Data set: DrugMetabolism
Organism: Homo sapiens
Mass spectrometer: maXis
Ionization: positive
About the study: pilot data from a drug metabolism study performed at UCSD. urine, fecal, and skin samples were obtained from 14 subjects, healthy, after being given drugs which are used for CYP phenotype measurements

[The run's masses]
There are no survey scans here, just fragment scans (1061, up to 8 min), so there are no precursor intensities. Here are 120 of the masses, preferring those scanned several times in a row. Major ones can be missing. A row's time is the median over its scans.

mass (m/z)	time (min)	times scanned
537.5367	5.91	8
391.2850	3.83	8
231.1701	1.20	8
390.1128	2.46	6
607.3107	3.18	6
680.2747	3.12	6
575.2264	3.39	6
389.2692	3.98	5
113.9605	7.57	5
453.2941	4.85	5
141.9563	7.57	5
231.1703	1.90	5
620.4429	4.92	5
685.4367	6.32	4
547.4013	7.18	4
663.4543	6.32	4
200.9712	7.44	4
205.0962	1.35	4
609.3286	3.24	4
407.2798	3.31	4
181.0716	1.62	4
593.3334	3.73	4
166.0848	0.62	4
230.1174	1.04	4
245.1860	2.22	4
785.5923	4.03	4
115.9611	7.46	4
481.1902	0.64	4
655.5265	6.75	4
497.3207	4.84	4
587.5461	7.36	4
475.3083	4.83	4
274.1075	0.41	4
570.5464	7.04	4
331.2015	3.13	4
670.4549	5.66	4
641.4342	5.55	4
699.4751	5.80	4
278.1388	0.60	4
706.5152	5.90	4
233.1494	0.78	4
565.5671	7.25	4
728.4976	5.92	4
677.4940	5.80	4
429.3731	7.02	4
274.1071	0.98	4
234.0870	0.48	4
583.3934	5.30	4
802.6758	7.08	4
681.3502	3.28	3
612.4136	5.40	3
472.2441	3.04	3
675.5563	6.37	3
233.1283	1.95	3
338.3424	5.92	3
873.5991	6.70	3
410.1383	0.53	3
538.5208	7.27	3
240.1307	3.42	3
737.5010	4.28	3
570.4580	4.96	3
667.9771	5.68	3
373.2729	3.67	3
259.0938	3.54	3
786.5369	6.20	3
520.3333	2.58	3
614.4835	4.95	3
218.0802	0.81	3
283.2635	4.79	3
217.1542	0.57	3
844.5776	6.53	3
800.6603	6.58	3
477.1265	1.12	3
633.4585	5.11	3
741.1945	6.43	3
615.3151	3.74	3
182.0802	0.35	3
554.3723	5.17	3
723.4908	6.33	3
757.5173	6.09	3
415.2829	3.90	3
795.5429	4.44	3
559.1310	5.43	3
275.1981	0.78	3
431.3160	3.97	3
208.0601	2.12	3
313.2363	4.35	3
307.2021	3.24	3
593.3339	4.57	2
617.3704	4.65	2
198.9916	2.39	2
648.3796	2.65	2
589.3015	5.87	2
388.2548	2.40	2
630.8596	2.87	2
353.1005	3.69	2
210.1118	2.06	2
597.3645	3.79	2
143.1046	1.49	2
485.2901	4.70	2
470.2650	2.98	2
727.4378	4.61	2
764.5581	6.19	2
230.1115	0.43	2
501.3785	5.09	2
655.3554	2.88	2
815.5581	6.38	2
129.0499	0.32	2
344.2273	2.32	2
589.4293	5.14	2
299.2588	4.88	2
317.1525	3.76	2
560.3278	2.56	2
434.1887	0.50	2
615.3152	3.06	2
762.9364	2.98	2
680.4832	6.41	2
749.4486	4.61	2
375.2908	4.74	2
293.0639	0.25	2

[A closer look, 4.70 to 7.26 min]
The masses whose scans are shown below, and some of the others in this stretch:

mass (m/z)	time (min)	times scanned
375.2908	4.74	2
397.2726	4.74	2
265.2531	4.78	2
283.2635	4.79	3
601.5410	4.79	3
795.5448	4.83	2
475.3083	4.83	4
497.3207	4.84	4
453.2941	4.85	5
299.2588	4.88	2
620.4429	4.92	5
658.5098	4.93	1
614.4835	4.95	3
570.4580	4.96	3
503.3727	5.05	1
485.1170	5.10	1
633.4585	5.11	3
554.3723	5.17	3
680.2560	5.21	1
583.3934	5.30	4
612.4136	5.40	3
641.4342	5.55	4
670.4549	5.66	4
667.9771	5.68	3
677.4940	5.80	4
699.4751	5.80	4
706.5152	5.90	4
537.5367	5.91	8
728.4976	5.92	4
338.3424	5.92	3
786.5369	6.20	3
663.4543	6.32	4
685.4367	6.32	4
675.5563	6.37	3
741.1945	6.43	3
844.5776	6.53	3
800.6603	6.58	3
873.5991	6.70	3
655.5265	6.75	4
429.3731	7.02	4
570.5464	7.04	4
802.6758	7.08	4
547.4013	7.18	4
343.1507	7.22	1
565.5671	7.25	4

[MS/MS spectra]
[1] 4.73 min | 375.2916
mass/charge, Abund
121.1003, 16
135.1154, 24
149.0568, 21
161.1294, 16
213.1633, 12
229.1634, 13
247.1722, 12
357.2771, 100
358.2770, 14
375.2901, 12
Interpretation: Ion formula probably C24H39O3+.
Peak formulas, by exact mass: m/z 121.1003 C9H13+ | m/z 135.1154 C10H15+ | m/z 213.1633 C16H21+ | m/z 357.2771 C24H37O2+ (loss of H2O) | m/z 375.2901 C24H39O3+ precursor

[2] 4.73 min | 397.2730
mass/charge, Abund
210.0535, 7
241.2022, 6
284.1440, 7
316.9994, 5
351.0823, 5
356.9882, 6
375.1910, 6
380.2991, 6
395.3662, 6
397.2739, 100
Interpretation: The ion is C24H38NaO3+. This ion alone may not settle the call.

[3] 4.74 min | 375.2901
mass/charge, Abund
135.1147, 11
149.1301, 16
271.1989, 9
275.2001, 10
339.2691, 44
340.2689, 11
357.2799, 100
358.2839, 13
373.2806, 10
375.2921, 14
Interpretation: The ion is C24H39O3+.
Peak formulas, by exact mass: m/z 135.1147 C10H15+ | m/z 149.1301 C11H17+ | m/z 275.2001 C18H27O2+ | m/z 339.2691 C24H35O+ (loss of 2 H2O) | m/z 357.2799 C24H37O2+ (loss of H2O) | m/z 375.2921 C24H39O3+ precursor

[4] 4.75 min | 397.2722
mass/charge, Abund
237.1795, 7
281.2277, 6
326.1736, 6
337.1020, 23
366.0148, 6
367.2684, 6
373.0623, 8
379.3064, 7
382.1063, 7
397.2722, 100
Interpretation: The ion is C24H38NaO3+. This ion alone may not settle the call.

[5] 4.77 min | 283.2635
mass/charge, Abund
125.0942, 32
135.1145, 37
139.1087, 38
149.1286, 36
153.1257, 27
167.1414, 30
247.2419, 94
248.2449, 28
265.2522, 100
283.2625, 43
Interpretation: Likely formula C18H34O2 ([M+H]+, ion C18H35O2+). Class: Fatty Acyls. A better scan would help confirm this.
Peak formulas, by exact mass: m/z 125.0942 C8H13O+ | m/z 135.1145 C10H15+ | m/z 153.1257 C10H17O+ | m/z 167.1414 C11H19O+ | m/z 247.2419 C18H31+ (loss of 2 H2O) | m/z 265.2522 C18H33O+ (loss of H2O) | m/z 283.2625 C18H35O2+ precursor

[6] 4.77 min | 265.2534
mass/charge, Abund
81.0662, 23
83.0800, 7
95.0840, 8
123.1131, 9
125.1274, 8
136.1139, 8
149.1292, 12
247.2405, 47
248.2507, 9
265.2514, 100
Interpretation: Comes out with scan 5, and the two masses fit one molecule, C18H34O2, as [M+H]+ there and [M+H-H2O]+ here. So this ion is probably C18H33O+.

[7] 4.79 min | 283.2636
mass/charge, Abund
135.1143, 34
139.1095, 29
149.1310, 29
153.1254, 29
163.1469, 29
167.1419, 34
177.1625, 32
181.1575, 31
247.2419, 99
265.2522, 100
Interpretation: The ion is C18H35O2+.
Peak formulas, by exact mass: m/z 139.1095 C9H15O+ | m/z 149.1310 C11H17+ | m/z 153.1254 C10H17O+ | m/z 167.1419 C11H19O+ | m/z 181.1575 C12H21O+ | m/z 247.2419 C18H31+ (loss of 2 H2O) | m/z 265.2522 C18H33O+ (loss of H2O)

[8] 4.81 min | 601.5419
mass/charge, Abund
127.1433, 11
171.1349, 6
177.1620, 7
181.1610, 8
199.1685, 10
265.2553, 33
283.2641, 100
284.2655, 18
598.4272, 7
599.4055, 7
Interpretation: Ion formula probably C36H73O6+.
Peak formulas, by exact mass: m/z 177.1620 C13H21+ | m/z 199.1685 C12H23O2+ | m/z 283.2641 C18H35O2+

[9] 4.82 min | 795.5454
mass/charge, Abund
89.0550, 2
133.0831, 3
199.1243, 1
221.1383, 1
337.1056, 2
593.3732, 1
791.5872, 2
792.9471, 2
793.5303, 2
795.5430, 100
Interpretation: Ion formula probably C39H80NaO14+. This ion alone may not settle the call.

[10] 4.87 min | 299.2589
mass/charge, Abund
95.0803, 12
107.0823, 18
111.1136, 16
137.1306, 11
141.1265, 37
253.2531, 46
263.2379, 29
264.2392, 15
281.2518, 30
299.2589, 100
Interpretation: Ion formula probably C18H35O3+. Possibly formed in the source.

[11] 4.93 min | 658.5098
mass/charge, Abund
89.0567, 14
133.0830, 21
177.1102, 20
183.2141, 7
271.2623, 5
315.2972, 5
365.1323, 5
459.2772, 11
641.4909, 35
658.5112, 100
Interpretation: Ion formula probably C33H72NO11+.

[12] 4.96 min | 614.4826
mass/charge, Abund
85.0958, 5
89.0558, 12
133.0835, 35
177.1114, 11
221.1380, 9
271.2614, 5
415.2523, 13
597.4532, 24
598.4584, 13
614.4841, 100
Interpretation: The ion is C31H68NO10+. Class: Organooxygen compounds.
Peak formulas, by exact mass: m/z 177.1114 C8H17O4+ | m/z 221.1380 C10H21O5+ | m/z 271.2614 C17H35O2+ | m/z 415.2523 C18H39O10+ | m/z 597.4532 C31H65O10+ (loss of NH3) | m/z 614.4841 C31H68NO10+ precursor

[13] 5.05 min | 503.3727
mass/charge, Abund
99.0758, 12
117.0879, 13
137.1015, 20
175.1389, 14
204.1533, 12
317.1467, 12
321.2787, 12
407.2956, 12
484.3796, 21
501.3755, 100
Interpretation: Ion formula probably C31H51O5+. This ion alone may not settle the call. Some main peaks are unassigned, so the spectrum may be mixed.

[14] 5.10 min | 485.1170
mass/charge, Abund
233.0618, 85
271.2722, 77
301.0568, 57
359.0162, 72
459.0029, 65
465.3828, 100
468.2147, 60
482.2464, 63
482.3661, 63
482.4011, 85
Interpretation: Ion formula probably C23H21F3N2NaO3S+. This ion alone may not settle the call.

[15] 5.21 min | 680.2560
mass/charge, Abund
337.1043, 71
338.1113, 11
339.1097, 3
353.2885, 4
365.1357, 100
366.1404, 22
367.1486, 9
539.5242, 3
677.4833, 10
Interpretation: Ranked ion formulas (unconfirmed): C32H42NO15+ 0.14.

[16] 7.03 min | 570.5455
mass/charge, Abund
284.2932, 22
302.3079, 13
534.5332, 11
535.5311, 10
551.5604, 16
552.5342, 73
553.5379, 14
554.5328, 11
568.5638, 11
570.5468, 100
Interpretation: The ion is C35H72NO4+. Class: Sphingolipids.
Peak formulas, by exact mass: m/z 284.2932 C18H38NO+ | m/z 552.5342 C35H70NO3+ (loss of H2O) | m/z 570.5468 C35H72NO4+ precursor

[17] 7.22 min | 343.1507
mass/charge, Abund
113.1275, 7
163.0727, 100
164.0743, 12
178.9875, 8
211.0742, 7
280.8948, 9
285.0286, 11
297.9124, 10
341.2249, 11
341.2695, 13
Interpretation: Ion formula probably C20H23O5+. Some main peaks are unassigned, so the spectrum may be mixed.

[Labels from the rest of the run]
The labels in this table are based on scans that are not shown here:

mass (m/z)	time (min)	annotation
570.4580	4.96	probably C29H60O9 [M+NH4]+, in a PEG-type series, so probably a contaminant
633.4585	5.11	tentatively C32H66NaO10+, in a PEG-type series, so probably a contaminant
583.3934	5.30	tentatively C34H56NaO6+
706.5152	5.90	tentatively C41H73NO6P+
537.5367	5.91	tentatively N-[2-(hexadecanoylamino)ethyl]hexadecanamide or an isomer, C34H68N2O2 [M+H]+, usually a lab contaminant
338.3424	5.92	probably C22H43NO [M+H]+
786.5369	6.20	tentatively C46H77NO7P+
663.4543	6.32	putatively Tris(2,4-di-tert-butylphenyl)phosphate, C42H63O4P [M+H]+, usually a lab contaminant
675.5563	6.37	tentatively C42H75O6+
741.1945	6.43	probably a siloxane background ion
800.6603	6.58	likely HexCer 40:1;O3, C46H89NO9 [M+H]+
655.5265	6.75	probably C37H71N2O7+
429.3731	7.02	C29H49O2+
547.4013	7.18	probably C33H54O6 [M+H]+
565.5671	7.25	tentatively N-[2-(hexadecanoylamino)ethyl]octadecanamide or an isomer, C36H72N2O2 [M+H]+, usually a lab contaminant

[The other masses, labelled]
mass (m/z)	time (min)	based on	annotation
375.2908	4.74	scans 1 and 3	tentatively C24H39O3+
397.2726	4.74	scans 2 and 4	probably C24H38NaO3+
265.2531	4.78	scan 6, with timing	probably [M+H-H2O]+ of the molecule that gives 283.2635 (C18H34O2)
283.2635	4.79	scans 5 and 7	probably C18H34O2 [M+H]+
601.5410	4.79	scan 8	tentatively C36H73O6+
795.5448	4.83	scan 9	tentatively C39H80NaO14+
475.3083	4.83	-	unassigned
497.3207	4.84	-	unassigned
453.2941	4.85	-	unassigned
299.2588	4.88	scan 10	tentatively C18H35O3+
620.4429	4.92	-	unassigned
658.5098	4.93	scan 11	tentatively C33H72NO11+, in a PEG-type series, so probably a contaminant
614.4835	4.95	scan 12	C31H68NO10+, in a PEG-type series, so probably a contaminant
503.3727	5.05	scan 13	tentatively C31H51O5+ (the spectrum may be mixed)
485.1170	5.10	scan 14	tentatively C23H21F3N2NaO3S+
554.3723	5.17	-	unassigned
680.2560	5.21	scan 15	unassigned
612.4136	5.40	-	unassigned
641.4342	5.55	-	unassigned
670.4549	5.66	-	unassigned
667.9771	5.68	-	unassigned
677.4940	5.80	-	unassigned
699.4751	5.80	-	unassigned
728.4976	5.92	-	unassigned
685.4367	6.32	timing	probably [M+Na]+ of the molecule that gives 663.4543 (putatively Tris(2,4-di-tert-butylphenyl)phosphate), usually a lab contaminant
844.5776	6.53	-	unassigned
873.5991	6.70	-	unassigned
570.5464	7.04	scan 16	C35H72NO4+
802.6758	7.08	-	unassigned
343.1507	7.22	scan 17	tentatively C20H23O5+ (the spectrum may be mixed)

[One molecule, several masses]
- At 4.79 min, 2 masses probably come from one molecule, C18H34O2: 283.2635 [M+H]+ and 265.2531 [M+H-H2O]+.
- At 6.32 min, 2 masses probably come from one molecule, putatively Tris(2,4-di-tert-butylphenyl)phosphate (C42H63O4P), usually a lab contaminant: 663.4543 [M+H]+ and 685.4367 [M+Na]+.